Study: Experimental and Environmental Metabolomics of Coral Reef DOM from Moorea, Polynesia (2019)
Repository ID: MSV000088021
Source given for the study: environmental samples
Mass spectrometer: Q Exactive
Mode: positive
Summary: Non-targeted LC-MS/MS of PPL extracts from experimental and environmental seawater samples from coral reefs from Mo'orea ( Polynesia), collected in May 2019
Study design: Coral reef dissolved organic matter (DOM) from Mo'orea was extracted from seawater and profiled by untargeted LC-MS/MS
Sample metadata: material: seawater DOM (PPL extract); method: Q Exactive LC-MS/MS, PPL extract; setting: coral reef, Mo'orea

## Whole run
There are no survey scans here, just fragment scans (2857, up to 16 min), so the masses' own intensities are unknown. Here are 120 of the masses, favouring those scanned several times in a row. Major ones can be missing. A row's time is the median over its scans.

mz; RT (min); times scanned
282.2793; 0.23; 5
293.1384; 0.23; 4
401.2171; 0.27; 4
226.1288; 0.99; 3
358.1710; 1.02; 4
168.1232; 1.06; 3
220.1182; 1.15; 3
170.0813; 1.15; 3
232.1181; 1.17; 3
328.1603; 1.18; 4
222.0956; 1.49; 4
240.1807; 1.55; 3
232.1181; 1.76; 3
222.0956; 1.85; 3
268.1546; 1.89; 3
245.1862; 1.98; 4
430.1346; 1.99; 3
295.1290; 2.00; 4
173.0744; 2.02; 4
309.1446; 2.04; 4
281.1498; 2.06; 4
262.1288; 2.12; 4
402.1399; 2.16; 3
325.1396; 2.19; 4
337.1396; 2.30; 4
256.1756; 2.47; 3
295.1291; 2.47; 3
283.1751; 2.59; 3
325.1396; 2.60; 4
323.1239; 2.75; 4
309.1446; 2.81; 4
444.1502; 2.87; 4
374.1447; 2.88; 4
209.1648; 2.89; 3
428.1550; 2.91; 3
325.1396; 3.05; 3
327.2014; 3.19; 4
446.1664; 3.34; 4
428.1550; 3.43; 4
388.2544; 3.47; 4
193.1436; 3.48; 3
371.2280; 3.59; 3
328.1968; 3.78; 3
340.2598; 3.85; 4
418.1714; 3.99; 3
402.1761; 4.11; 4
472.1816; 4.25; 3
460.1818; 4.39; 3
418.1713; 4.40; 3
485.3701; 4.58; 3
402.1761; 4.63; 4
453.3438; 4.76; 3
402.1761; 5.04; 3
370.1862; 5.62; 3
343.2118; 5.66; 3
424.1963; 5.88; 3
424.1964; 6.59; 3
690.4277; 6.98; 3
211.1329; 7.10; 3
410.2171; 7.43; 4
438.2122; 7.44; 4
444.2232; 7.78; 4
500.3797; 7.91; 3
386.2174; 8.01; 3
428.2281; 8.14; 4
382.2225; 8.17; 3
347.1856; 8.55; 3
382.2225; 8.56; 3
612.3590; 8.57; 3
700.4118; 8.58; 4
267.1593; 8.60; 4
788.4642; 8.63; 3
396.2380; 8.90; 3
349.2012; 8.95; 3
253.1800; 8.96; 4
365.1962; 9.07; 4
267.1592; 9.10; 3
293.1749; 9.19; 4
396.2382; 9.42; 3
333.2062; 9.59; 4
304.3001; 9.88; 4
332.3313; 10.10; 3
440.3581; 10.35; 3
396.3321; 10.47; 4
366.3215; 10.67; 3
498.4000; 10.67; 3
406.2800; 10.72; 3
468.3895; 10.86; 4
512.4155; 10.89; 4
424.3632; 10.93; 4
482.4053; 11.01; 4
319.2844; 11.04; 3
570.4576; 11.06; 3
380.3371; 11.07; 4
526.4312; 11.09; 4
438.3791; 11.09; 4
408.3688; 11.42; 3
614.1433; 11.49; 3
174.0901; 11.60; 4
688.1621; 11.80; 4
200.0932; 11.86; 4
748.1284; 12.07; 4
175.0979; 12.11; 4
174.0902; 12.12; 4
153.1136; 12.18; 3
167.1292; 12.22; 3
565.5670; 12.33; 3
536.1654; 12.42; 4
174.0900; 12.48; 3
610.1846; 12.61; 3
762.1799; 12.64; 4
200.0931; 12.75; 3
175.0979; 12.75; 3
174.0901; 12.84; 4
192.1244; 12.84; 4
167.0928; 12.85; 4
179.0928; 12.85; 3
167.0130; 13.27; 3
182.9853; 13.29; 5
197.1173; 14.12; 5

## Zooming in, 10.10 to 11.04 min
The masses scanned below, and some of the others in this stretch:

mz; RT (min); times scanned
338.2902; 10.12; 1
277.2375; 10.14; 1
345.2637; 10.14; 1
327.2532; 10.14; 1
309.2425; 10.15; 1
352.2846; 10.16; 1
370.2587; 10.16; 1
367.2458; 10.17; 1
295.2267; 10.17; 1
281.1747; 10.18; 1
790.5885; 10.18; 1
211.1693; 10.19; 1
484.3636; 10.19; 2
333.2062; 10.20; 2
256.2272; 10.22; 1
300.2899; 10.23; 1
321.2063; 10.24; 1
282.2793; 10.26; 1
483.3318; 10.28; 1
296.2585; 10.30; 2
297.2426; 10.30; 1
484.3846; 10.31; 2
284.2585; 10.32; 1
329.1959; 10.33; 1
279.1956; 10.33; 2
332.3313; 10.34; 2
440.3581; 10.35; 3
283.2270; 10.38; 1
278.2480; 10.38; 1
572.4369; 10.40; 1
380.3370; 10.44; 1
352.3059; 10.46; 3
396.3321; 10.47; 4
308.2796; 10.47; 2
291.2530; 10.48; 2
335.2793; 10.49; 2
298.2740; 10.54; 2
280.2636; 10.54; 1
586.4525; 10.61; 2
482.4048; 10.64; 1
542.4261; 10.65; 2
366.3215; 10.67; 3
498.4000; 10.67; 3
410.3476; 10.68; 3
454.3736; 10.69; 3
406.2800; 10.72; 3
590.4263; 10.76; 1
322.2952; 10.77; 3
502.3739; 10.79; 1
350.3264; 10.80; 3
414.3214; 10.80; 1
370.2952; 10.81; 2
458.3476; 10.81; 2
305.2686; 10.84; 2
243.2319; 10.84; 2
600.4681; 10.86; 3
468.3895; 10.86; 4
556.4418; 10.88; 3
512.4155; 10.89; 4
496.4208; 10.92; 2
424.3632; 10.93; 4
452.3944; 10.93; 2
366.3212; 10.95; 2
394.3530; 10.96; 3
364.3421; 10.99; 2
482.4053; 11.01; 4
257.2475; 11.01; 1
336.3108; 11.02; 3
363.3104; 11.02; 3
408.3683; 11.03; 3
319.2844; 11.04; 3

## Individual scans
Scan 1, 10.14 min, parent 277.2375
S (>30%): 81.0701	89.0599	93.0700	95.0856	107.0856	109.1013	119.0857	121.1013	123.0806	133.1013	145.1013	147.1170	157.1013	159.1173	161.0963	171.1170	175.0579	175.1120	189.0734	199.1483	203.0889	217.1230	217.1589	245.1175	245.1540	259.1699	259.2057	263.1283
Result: Ion formula probably C15H33O4+.

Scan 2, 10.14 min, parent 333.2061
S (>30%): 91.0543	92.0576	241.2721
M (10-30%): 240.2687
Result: The ion is C20H29O4+. A better scan would help confirm this.

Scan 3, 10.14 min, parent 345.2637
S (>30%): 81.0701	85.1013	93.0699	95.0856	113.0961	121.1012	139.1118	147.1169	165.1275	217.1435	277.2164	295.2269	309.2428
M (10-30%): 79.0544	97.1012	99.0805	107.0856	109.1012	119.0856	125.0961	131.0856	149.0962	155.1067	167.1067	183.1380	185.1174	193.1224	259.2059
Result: Tentatively the lipid FA 18:1;O3 methyl ester (C19H36O5, [M+H]+).
Annotated peaks:
  309.2428 C19H33O3+ loss of 2 H2O
  295.2269 C18H31O3+
  277.2164 C18H29O2+
  259.2059 C18H27O+
  217.1435 C11H21O4+
  185.1174 C10H17O3+
  183.1380 C11H19O2+
  167.1067 C10H15O2+
  165.1275 C11H17O+
  155.1067 C9H15O2+
  149.0962 C10H13O+
  147.1169 C11H15+
  139.1118 C9H15O+
  131.0856 C10H11+
  125.0961 C8H13O+
  121.1012 C9H13+
  119.0856 C9H11+
  113.0961 C7H13O+
  109.1012 C8H13+
  107.0856 C8H11+
  99.0805 C6H11O+
  97.1012 C7H13+
  95.0856 C7H11+
  93.0699 C7H9+
  85.1013 C6H13+
  81.0701 C6H9+
  79.0544 C6H7+

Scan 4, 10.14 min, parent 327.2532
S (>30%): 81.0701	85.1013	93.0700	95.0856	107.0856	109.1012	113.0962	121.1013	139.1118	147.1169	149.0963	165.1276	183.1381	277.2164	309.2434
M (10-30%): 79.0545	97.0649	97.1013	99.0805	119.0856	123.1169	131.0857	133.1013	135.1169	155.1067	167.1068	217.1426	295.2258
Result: Comes out with scan 3, and the two masses fit one molecule, C19H36O5, as [M+H]+ there and [M+H-H2O]+ here. The ion is then C19H35O4+.
Annotated peaks:
  309.2434 C19H33O3+ loss of H2O
  277.2164 C18H29O2+
  183.1381 C11H19O2+
  167.1068 C10H15O2+
  165.1276 C11H17O+
  155.1067 C9H15O2+
  149.0963 C10H13O+
  147.1169 C11H15+
  139.1118 C9H15O+
  135.1169 C10H15+
  133.1013 C10H13+
  131.0857 C10H11+
  123.1169 C9H15+
  121.1013 C9H13+
  119.0856 C9H11+
  113.0962 C7H13O+
  109.1012 C8H13+
  107.0856 C8H11+
  99.0805 C6H11O+
  97.1013 C7H13+
  97.0649 C6H9O+
  95.0856 C7H11+
  93.0700 C7H9+
  85.1013 C6H13+
  81.0701 C6H9+
  79.0545 C6H7+

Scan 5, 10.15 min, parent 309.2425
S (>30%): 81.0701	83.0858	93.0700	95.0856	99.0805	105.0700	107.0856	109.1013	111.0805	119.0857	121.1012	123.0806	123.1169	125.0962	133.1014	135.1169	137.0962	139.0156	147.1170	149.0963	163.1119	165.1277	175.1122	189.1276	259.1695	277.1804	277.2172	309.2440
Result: Comes out with scan 3, and together they fit one molecule, C19H36O5, as [M+H]+ there and [M+H-2H2O]+ here. That would make the ion C19H33O3+.
Annotated peaks:
  309.2440 C19H33O3+ precursor
  277.2172 C18H29O2+ loss of CH4O
  165.1277 C11H17O+
  163.1119 C11H15O+
  149.0963 C10H13O+
  147.1170 C11H15+
  137.0962 C9H13O+
  135.1169 C10H15+
  133.1014 C10H13+
  125.0962 C8H13O+
  123.1169 C9H15+
  123.0806 C8H11O+
  121.1012 C9H13+
  119.0857 C9H11+
  111.0805 C7H11O+
  109.1013 C8H13+
  107.0856 C8H11+
  105.0700 C8H9+
  99.0805 C6H11O+
  95.0856 C7H11+
  93.0700 C7H9+
  83.0858 C6H11+
  81.0701 C6H9+

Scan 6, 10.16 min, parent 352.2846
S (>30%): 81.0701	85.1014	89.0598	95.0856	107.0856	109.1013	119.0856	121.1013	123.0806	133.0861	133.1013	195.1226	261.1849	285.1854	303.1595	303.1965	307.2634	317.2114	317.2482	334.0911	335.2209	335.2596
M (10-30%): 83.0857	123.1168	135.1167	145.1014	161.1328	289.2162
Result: Ion C21H38NO3+, likely [M+NH4]+ of C21H34O3; structure open.
Annotated peaks:
  335.2596 C21H35O3+ loss of NH3
  317.2482 C21H33O2+ loss of H2O + NH3
  307.2634 C20H35O2+ loss of CH3NO
  289.2162 C19H29O2+
  161.1328 C12H17+
  145.1014 C11H13+
  135.1167 C10H15+
  133.1013 C10H13+
  123.1168 C9H15+
  123.0806 C8H11O+
  121.1013 C9H13+
  119.0856 C9H11+
  109.1013 C8H13+
  107.0856 C8H11+
  95.0856 C7H11+
  85.1014 C6H13+
  83.0857 C6H11+
  81.0701 C6H9+

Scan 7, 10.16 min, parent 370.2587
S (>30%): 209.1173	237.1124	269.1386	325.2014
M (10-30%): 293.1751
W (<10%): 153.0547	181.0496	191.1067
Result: Ion formula probably C20H36NO5+.
Annotated peaks:
  325.2014 C18H29O5+ loss of C2H7N
  293.1751 C17H25O4+
  269.1386 C14H21O5+
  209.1173 C12H17O3+

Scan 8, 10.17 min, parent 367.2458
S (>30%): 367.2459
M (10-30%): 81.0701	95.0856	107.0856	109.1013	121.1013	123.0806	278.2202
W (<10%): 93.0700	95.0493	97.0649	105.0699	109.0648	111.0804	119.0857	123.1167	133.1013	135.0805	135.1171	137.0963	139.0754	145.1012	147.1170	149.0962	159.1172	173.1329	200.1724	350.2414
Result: Elutes with scan 3, and together they fit one molecule, C19H36O5, as [M+H]+ there and [M+Na]+ here. The ion is then C19H36NaO5+.
Annotated peaks:
  367.2459 C19H36NaO5+ precursor
  173.1329 C13H17+
  159.1172 C12H15+
  149.0962 C10H13O+
  147.1170 C11H15+
  145.1012 C11H13+
  139.0754 C8H11O2+
  137.0963 C9H13O+
  135.1171 C10H15+
  135.0805 C9H11O+
  133.1013 C10H13+
  123.1167 C9H15+
  123.0806 C8H11O+
  121.1013 C9H13+
  119.0857 C9H11+
  111.0804 C7H11O+
  109.1013 C8H13+
  109.0648 C7H9O+
  107.0856 C8H11+
  105.0699 C8H9+
  97.0649 C6H9O+
  95.0856 C7H11+
  95.0493 C6H7O+
  93.0700 C7H9+
  81.0701 C6H9+

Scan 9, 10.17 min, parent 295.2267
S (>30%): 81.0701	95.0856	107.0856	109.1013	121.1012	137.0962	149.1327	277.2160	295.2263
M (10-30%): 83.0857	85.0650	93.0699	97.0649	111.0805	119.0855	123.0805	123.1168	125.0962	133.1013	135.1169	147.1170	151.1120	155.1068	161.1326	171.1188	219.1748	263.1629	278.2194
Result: The ion is C18H31O3+.
Annotated peaks:
  295.2263 C18H31O3+ precursor
  277.2160 C18H29O2+ loss of H2O
  219.1748 C15H23O+ loss of C3H8O2
  161.1326 C12H17+
  155.1068 C9H15O2+
  151.1120 C10H15O+
  149.1327 C11H17+
  147.1170 C11H15+
  137.0962 C9H13O+
  135.1169 C10H15+
  133.1013 C10H13+
  125.0962 C8H13O+
  123.1168 C9H15+
  123.0805 C8H11O+
  121.1012 C9H13+
  119.0855 C9H11+
  111.0805 C7H11O+
  109.1013 C8H13+
  107.0856 C8H11+
  97.0649 C6H9O+
  95.0856 C7H11+
  93.0699 C7H9+
  85.0650 C5H9O+
  83.0857 C6H11+
  81.0701 C6H9+

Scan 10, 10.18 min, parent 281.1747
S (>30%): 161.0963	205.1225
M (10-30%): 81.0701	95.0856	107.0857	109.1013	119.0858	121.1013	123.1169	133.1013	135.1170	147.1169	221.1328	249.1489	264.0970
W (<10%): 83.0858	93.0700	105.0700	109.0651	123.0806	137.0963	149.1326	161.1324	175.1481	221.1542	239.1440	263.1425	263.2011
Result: Ion C16H25O4+, likely [M+H]+ of C16H24O4; structure open.
Chance of each structure for C16H24O4 [M+H]+:
  COCCOCCOC(=O)c1ccc(C(C)(C)C)cc1 (in silico) (0.18)
  other (0.82)
Annotated peaks:
  249.1489 C15H21O3+ loss of CH4O
  221.1542 C14H21O2+ loss of C2H4O2
  205.1225 C13H17O2+ loss of C3H8O2
  175.1481 C13H19+
  161.1324 C12H17+
  161.0963 C11H13O+
  149.1326 C11H17+
  147.1169 C11H15+
  137.0963 C9H13O+
  135.1170 C10H15+
  133.1013 C10H13+
  123.1169 C9H15+
  123.0806 C8H11O+
  121.1013 C9H13+
  119.0858 C9H11+
  109.1013 C8H13+
  109.0651 C7H9O+
  107.0857 C8H11+
  105.0700 C8H9+
  95.0856 C7H11+
  93.0700 C7H9+
  83.0858 C6H11+
  81.0701 C6H9+

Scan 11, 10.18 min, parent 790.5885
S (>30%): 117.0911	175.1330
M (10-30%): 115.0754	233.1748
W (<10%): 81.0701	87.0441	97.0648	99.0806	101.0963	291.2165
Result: [M+NH4]+ of C39H80O14, probably CC(O)COC(C)COC(C)COC(C)COC(C)COC(C)COC(C)COC(C)COC(C)COC(C)COC(C)COC(C)COC(C)CO. Class: Organooxygen compounds.
Chance of each structure for C39H80O14 [M+NH4]+:
  CC(O)COC(C)COC(C)COC(C)COC(C)COC(C)COC(C)COC(C)COC(C)COC(C)COC(C)COC(C)COC(C)CO (0.75)
  other (0.25)
Annotated peaks:
  291.2165 C15H31O5+
  233.1748 C12H25O4+
  175.1330 C9H19O3+
  117.0911 C6H13O2+
  115.0754 C6H11O2+
  101.0963 C6H13O+
  99.0806 C6H11O+
  97.0648 C6H9O+
  87.0441 C4H7O2+

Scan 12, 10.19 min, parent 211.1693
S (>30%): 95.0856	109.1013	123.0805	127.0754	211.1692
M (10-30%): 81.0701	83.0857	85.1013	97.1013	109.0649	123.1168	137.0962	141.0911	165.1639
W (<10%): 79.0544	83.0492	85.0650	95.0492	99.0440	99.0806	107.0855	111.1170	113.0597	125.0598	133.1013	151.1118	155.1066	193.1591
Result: Ion C13H23O2+, likely [M+H]+ of C13H22O2; structure open.
Annotated peaks:
  211.1692 C13H23O2+ precursor
  193.1591 C13H21O+ loss of H2O
  165.1639 C12H21+ loss of CH2O2
  155.1066 C9H15O2+ loss of C4H8
  151.1118 C10H15O+ loss of C3H8O
  141.0911 C8H13O2+ loss of C5H10
  137.0962 C9H13O+ loss of C4H10O
  133.1013 C10H13+
  127.0754 C7H11O2+ loss of C6H12
  125.0598 C7H9O2+ loss of C6H14
  123.1168 C9H15+ loss of C4H8O2
  123.0805 C8H11O+ loss of C5H12O
  113.0597 C6H9O2+ loss of C7H14
  111.1170 C8H15+
  109.1013 C8H13+
  109.0649 C7H9O+
  107.0855 C8H11+
  99.0806 C6H11O+
  99.0440 C5H7O2+
  97.1013 C7H13+
  95.0856 C7H11+
  95.0492 C6H7O+
  85.1013 C6H13+
  85.0650 C5H9O+
  83.0857 C6H11+
  83.0492 C5H7O+
  81.0701 C6H9+
  79.0544 C6H7+

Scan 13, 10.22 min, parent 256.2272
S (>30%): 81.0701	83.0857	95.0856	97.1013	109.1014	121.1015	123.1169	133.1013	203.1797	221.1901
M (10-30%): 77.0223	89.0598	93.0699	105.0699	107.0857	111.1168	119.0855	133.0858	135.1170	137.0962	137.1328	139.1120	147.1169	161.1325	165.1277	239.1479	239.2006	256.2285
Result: The ion is C15H30NO2+.
Annotated peaks:
  256.2285 C15H30NO2+ precursor
  239.2006 C15H27O2+ loss of NH3
  221.1901 C15H25O+ loss of H2O + NH3
  203.1797 C15H23+ loss of 2 H2O + NH3
  161.1325 C12H17+
  139.1120 C9H15O+
  137.1328 C10H17+
  137.0962 C9H13O+
  135.1170 C10H15+
  133.1013 C10H13+
  123.1169 C9H15+
  121.1015 C9H13+
  119.0855 C9H11+
  111.1168 C8H15+
  109.1014 C8H13+
  107.0857 C8H11+
  105.0699 C8H9+
  97.1013 C7H13+
  95.0856 C7H11+
  93.0699 C7H9+
  83.0857 C6H11+
  81.0701 C6H9+

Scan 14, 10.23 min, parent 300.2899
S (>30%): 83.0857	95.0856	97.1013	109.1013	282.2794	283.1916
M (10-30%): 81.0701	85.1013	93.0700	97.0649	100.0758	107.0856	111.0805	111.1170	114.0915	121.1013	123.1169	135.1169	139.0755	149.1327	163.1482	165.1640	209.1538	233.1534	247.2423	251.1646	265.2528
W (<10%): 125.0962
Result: The ion is C18H38NO2+.
Annotated peaks:
  282.2794 C18H36NO+ loss of H2O
  265.2528 C18H33O+ loss of H2O + NH3
  247.2423 C18H31+ loss of 2 H2O + NH3
  163.1482 C12H19+
  149.1327 C11H17+
  135.1169 C10H15+
  125.0962 C8H13O+
  123.1169 C9H15+
  121.1013 C9H13+
  111.1170 C8H15+
  111.0805 C7H11O+
  109.1013 C8H13+
  107.0856 C8H11+
  97.1013 C7H13+
  97.0649 C6H9O+
  95.0856 C7H11+
  93.0700 C7H9+
  85.1013 C6H13+
  83.0857 C6H11+
  81.0701 C6H9+

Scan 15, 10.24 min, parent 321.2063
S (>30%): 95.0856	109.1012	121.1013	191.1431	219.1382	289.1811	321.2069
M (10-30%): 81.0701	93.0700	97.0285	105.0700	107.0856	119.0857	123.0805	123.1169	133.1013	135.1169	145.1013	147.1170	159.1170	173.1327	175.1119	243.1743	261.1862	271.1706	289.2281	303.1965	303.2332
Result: The ion is C19H29O4+.
Annotated peaks:
  321.2069 C19H29O4+ precursor
  303.1965 C19H27O3+ loss of H2O
  289.1811 C18H25O3+ loss of CH4O
  243.1743 C17H23O+ loss of C2H6O3
  219.1382 C14H19O2+
  191.1431 C13H19O+
  175.1119 C12H15O+
  173.1327 C13H17+
  159.1170 C12H15+
  147.1170 C11H15+
  145.1013 C11H13+
  135.1169 C10H15+
  133.1013 C10H13+
  123.1169 C9H15+
  123.0805 C8H11O+
  121.1013 C9H13+
  119.0857 C9H11+
  109.1012 C8H13+
  107.0856 C8H11+
  105.0700 C8H9+
  97.0285 C5H5O2+
  95.0856 C7H11+
  93.0700 C7H9+
  81.0701 C6H9+

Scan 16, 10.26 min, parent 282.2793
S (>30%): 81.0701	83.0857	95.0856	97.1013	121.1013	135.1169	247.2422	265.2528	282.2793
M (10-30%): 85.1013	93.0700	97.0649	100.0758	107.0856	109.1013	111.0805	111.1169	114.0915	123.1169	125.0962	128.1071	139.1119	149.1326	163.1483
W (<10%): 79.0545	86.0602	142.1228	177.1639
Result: The ion is C18H36NO+. Class: Fatty Acyls.
Annotated peaks:
  282.2793 C18H36NO+ precursor
  265.2528 C18H33O+ loss of NH3
  247.2422 C18H31+ loss of H2O + NH3
  149.1326 C11H17+
  142.1228 C8H16NO+
  139.1119 C9H15O+
  135.1169 C10H15+
  128.1071 C7H14NO+
  125.0962 C8H13O+
  123.1169 C9H15+
  121.1013 C9H13+
  114.0915 C6H12NO+
  111.1169 C8H15+
  111.0805 C7H11O+
  109.1013 C8H13+
  107.0856 C8H11+
  100.0758 C5H10NO+
  97.1013 C7H13+
  97.0649 C6H9O+
  95.0856 C7H11+
  93.0700 C7H9+
  86.0602 C4H8NO+
  85.1013 C6H13+
  83.0857 C6H11+
  81.0701 C6H9+
  79.0545 C6H7+

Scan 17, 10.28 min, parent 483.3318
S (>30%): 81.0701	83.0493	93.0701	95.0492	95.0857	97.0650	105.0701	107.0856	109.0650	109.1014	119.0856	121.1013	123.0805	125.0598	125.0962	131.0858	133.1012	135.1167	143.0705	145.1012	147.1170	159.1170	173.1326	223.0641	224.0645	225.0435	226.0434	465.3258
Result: The ion is C27H47O7+.
Annotated peaks:
  173.1326 C13H17+
  159.1170 C12H15+
  147.1170 C11H15+
  145.1012 C11H13+
  143.0705 C7H11O3+
  135.1167 C10H15+
  133.1012 C10H13+
  131.0858 C10H11+
  125.0962 C8H13O+
  125.0598 C7H9O2+
  123.0805 C8H11O+
  121.1013 C9H13+
  119.0856 C9H11+
  109.1014 C8H13+
  109.0650 C7H9O+
  107.0856 C8H11+
  105.0701 C8H9+
  97.0650 C6H9O+
  95.0857 C7H11+
  95.0492 C6H7O+
  93.0701 C7H9+
  83.0493 C5H7O+
  81.0701 C6H9+

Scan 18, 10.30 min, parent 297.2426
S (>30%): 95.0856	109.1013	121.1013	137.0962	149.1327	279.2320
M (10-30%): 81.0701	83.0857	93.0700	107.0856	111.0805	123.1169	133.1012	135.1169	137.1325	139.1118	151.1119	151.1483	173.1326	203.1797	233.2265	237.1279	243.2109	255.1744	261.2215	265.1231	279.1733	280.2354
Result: The ion is C18H33O3+.
Annotated peaks:
  279.2320 C18H31O2+ loss of H2O
  261.2215 C18H29O+ loss of 2 H2O
  243.2109 C18H27+ loss of 3 H2O
  233.2265 C17H29+ loss of CH2O2 + H2O
  203.1797 C15H23+
  151.1483 C11H19+
  151.1119 C10H15O+
  149.1327 C11H17+
  139.1118 C9H15O+
  137.1325 C10H17+
  137.0962 C9H13O+
  135.1169 C10H15+
  133.1012 C10H13+
  123.1169 C9H15+
  121.1013 C9H13+
  111.0805 C7H11O+
  109.1013 C8H13+
  107.0856 C8H11+
  95.0856 C7H11+
  93.0700 C7H9+
  83.0857 C6H11+
  81.0701 C6H9+

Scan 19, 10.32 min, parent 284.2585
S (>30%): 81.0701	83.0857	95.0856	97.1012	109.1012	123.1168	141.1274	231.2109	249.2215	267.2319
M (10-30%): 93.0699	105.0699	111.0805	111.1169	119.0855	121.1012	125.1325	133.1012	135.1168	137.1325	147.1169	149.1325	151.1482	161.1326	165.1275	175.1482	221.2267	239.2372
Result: The ion is C17H34NO2+.
Annotated peaks:
  267.2319 C17H31O2+ loss of NH3
  249.2215 C17H29O+ loss of H2O + NH3
  239.2372 C16H31O+ loss of CH3NO
  231.2109 C17H27+ loss of 2 H2O + NH3
  221.2267 C16H29+ loss of CH5NO2
  151.1482 C11H19+
  149.1325 C11H17+
  147.1169 C11H15+
  141.1274 C9H17O+
  137.1325 C10H17+
  135.1168 C10H15+
  133.1012 C10H13+
  125.1325 C9H17+
  123.1168 C9H15+
  121.1012 C9H13+
  119.0855 C9H11+
  111.1169 C8H15+
  111.0805 C7H11O+
  109.1012 C8H13+
  105.0699 C8H9+
  97.1012 C7H13+
  95.0856 C7H11+
  93.0699 C7H9+
  83.0857 C6H11+
  81.0701 C6H9+

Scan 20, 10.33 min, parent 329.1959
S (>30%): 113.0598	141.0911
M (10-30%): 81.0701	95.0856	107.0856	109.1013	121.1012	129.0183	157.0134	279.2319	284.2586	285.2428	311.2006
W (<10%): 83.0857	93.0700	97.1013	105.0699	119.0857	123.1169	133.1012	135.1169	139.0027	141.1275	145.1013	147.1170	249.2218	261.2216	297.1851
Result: Ion formula probably C17H29O6+.
Annotated peaks:
  157.0134 C6H5O5+
  147.1170 C11H15+
  145.1013 C11H13+
  141.1275 C9H17O+
  141.0911 C8H13O2+
  135.1169 C10H15+
  133.1012 C10H13+
  129.0183 C5H5O4+
  123.1169 C9H15+
  121.1012 C9H13+
  119.0857 C9H11+
  113.0598 C6H9O2+
  109.1013 C8H13+
  107.0856 C8H11+
  105.0699 C8H9+
  97.1013 C7H13+
  95.0856 C7H11+
  93.0700 C7H9+
  83.0857 C6H11+
  81.0701 C6H9+

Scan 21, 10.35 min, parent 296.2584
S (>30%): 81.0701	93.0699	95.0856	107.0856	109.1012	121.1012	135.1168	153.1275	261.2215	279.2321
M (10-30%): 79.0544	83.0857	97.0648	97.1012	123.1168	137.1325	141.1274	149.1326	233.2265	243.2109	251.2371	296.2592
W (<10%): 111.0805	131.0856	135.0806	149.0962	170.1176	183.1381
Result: The ion is C18H34NO2+.
Annotated peaks:
  296.2592 C18H34NO2+ precursor
  279.2321 C18H31O2+ loss of NH3
  261.2215 C18H29O+ loss of H2O + NH3
  251.2371 C17H31O+ loss of CH3NO
  243.2109 C18H27+ loss of 2 H2O + NH3
  233.2265 C17H29+ loss of CH5NO2
  183.1381 C11H19O2+
  170.1176 C9H16NO2+
  153.1275 C10H17O+
  149.1326 C11H17+
  149.0962 C10H13O+
  141.1274 C9H17O+
  137.1325 C10H17+
  135.1168 C10H15+
  135.0806 C9H11O+
  131.0856 C10H11+
  123.1168 C9H15+
  121.1012 C9H13+
  111.0805 C7H11O+
  109.1012 C8H13+
  107.0856 C8H11+
  97.1012 C7H13+
  97.0648 C6H9O+
  95.0856 C7H11+
  93.0699 C7H9+
  83.0857 C6H11+
  81.0701 C6H9+
  79.0544 C6H7+

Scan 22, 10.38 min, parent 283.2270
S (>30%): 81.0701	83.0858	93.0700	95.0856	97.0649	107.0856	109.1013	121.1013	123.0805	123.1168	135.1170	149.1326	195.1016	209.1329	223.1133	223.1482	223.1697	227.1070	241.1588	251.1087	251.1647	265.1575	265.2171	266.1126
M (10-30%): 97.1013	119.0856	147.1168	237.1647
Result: The ion is C17H31O3+.
Annotated peaks:
  265.2171 C17H29O2+ loss of H2O
  223.1697 C14H23O2+ loss of C3H8O
  149.1326 C11H17+
  147.1168 C11H15+
  135.1170 C10H15+
  123.1168 C9H15+
  123.0805 C8H11O+
  121.1013 C9H13+
  119.0856 C9H11+
  109.1013 C8H13+
  107.0856 C8H11+
  97.1013 C7H13+
  97.0649 C6H9O+
  95.0856 C7H11+
  93.0700 C7H9+
  83.0858 C6H11+
  81.0701 C6H9+

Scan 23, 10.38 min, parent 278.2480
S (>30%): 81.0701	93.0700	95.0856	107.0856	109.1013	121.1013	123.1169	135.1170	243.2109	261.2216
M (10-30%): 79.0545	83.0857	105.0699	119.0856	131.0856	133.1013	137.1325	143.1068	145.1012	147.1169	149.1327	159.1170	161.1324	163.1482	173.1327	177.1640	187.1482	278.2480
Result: The ion is C18H32NO+.
Annotated peaks:
  278.2480 C18H32NO+ precursor
  261.2216 C18H29O+ loss of NH3
  243.2109 C18H27+ loss of H2O + NH3
  177.1640 C13H21+
  163.1482 C12H19+
  161.1324 C12H17+
  149.1327 C11H17+
  147.1169 C11H15+
  145.1012 C11H13+
  137.1325 C10H17+
  135.1170 C10H15+
  133.1013 C10H13+
  131.0856 C10H11+
  123.1169 C9H15+
  121.1013 C9H13+
  119.0856 C9H11+
  109.1013 C8H13+
  107.0856 C8H11+
  105.0699 C8H9+
  95.0856 C7H11+
  93.0700 C7H9+
  83.0857 C6H11+
  81.0701 C6H9+
  79.0545 C6H7+

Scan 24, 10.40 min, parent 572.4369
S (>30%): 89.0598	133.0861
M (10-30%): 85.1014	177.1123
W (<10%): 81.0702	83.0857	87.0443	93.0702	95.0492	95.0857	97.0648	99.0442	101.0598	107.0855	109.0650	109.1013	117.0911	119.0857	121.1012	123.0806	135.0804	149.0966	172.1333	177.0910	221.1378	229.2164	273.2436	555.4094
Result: Ion C28H62NO10+, likely [M+NH4]+ of C28H58O10; structure open. Class: Organooxygen compounds.
Chance of each structure for C28H58O10 [M+NH4]+:
  CCCCCCCCCCOCCOCCOCCOCCOCCOCCOCCOCCOCCO (0.46)
  CC(C)CCCCCCCOCCOCCOCCOCCOCCOCCOCCOCCOCCO (0.05)
  other (0.49)
Annotated peaks:
  555.4094 C28H59O10+ loss of NH3
  273.2436 C16H33O3+
  229.2164 C14H29O2+
  221.1378 C10H21O5+
  177.1123 C8H17O4+
  177.0910 C11H13O2+
  172.1333 C9H18NO2+
  149.0966 C10H13O+
  135.0804 C9H11O+
  133.0861 C6H13O3+
  123.0806 C8H11O+
  121.1012 C9H13+
  119.0857 C9H11+
  117.0911 C6H13O2+
  109.1013 C8H13+
  109.0650 C7H9O+
  107.0855 C8H11+
  101.0598 C5H9O2+
  99.0442 C5H7O2+
  97.0648 C6H9O+
  95.0857 C7H11+
  95.0492 C6H7O+
  93.0702 C7H9+
  89.0598 C4H9O2+
  87.0443 C4H7O2+
  85.1014 C6H13+
  83.0857 C6H11+
  81.0702 C6H9+

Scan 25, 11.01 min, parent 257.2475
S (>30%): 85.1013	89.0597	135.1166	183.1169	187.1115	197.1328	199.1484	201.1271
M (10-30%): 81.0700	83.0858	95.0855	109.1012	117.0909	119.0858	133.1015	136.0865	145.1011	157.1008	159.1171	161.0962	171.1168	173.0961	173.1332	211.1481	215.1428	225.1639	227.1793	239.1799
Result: The ion is C16H33O2+.

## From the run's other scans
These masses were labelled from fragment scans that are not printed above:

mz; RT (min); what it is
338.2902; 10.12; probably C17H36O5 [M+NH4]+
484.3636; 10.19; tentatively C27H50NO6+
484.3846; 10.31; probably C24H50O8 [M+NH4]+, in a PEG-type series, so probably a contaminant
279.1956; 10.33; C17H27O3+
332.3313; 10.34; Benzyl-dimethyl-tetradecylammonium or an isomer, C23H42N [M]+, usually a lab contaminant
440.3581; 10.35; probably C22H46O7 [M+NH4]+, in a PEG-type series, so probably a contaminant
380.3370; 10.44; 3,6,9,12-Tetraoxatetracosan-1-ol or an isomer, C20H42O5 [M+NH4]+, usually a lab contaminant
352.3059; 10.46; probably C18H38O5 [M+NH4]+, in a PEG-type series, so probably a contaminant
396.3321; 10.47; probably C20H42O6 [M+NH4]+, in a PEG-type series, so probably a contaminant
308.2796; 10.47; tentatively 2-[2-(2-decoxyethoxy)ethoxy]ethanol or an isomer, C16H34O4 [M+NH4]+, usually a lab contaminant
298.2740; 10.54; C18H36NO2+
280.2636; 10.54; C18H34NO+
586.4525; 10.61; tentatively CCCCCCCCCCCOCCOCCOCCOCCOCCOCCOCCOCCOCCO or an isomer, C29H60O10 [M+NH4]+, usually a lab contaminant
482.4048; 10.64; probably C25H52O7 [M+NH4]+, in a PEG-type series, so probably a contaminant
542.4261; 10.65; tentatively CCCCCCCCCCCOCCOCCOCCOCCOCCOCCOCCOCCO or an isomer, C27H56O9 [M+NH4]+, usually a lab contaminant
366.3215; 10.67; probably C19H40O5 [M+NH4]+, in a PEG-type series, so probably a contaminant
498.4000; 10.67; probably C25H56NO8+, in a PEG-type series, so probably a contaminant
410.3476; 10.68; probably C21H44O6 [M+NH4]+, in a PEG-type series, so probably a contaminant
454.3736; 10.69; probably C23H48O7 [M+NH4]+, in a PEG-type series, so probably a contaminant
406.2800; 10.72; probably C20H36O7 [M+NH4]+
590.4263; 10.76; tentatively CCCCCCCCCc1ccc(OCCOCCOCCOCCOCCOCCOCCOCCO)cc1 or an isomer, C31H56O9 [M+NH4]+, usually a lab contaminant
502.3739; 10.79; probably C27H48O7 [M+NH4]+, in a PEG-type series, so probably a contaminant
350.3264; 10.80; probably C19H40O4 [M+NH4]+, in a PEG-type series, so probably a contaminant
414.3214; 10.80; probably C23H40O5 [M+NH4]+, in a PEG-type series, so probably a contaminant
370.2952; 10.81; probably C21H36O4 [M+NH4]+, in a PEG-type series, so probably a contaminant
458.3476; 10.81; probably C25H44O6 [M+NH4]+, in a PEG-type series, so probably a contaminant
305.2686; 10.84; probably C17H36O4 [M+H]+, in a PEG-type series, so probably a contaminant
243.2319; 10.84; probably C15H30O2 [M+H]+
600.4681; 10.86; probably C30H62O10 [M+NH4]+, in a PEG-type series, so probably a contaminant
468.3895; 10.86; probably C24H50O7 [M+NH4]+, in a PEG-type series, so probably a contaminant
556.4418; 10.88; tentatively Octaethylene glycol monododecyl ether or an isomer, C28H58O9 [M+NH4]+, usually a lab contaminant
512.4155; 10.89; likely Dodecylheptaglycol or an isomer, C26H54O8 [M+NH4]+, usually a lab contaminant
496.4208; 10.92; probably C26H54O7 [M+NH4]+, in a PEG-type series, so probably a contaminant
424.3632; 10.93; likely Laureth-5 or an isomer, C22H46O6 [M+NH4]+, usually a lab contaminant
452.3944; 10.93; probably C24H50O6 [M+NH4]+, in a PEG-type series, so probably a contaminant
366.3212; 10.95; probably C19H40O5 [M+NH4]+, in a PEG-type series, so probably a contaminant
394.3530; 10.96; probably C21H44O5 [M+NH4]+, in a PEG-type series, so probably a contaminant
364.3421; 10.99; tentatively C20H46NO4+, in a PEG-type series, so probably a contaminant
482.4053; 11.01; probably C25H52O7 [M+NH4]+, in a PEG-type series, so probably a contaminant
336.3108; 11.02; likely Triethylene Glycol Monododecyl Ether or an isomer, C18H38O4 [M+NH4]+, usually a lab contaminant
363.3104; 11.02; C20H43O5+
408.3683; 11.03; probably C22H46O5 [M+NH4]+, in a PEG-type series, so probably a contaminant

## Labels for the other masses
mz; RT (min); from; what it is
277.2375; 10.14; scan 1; tentatively C15H33O4+
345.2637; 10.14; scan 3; tentatively FA 18:1;O3 methyl ester, C19H36O5 [M+H]+
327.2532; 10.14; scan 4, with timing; probably [M+H-H2O]+ of the molecule that gives 345.2637 (tentatively FA 18:1;O3 methyl ester)
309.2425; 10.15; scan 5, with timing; probably [M+H-2H2O]+ of the molecule that gives 345.2637 (tentatively FA 18:1;O3 methyl ester)
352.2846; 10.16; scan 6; probably C21H34O3 [M+NH4]+
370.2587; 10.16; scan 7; tentatively C20H36NO5+
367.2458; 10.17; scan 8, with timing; probably [M+Na]+ of the molecule that gives 345.2637 (tentatively FA 18:1;O3 methyl ester)
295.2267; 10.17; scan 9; C18H31O3+
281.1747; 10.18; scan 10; probably C16H24O4 [M+H]+
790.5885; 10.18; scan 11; likely CC(O)COC(C)COC(C)COC(C)COC(C)COC(C)COC(C)COC(C)COC(C)COC(C)COC(C)COC(C)COC(C)CO, C39H80O14 [M+NH4]+, usually a lab contaminant
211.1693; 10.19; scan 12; probably C13H22O2 [M+H]+
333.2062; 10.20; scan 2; probably C20H29O4+
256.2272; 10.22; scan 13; C15H30NO2+
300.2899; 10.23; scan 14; C18H38NO2+
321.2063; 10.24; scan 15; C19H29O4+
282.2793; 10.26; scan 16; C18H36NO+
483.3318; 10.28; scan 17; C27H47O7+
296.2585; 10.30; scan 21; C18H34NO2+
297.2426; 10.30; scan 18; C18H33O3+
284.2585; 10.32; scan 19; C17H34NO2+
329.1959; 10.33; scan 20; tentatively C17H29O6+
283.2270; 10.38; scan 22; C17H31O3+
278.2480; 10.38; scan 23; C18H32NO+
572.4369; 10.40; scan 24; probably C28H58O10 [M+NH4]+, in a PEG-type series, so probably a contaminant
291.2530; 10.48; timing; probably [M+H]+ of the molecule that gives 308.2796 (tentatively 2-[2-(2-decoxyethoxy)ethoxy]ethanol or an isomer), usually a lab contaminant
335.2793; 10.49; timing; probably [M+H]+ of the molecule that gives 352.3059 (C18H38O5), in a PEG-type series, so probably a contaminant
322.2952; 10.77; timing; probably [M+NH4]+ of the molecule that gives 305.2686 (C17H36O4), in a PEG-type series, so probably a contaminant
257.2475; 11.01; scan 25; probably C16H33O2+
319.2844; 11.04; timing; probably [M+H]+ of the molecule that gives 336.3108 (likely Triethylene Glycol Monododecyl Ether or an isomer), usually a lab contaminant

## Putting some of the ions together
- At 10.14 min, 4 masses probably come from one molecule, tentatively FA 18:1;O3 methyl ester (C19H36O5): 345.2637 [M+H]+, 367.2458 [M+Na]+, 327.2532 [M+H-H2O]+ and 309.2425 [M+H-2H2O]+.
- At 10.46 min, 2 masses probably come from one molecule, C18H38O5, in a PEG-type series, so probably a contaminant: 352.3059 [M+NH4]+ and 335.2793 [M+H]+.
- At 10.47 min, 2 masses probably come from one molecule, tentatively 2-[2-(2-decoxyethoxy)ethoxy]ethanol or an isomer (C16H34O4), usually a lab contaminant: 308.2796 [M+NH4]+ and 291.2530 [M+H]+.
- At 10.84 min, 2 masses probably come from one molecule, C17H36O4, in a PEG-type series, so probably a contaminant: 305.2686 [M+H]+ and 322.2952 [M+NH4]+.
- At 11.02 min, 2 masses probably come from one molecule, likely Triethylene Glycol Monododecyl Ether or an isomer (C18H38O4), usually a lab contaminant: 336.3108 [M+NH4]+ and 319.2844 [M+H]+.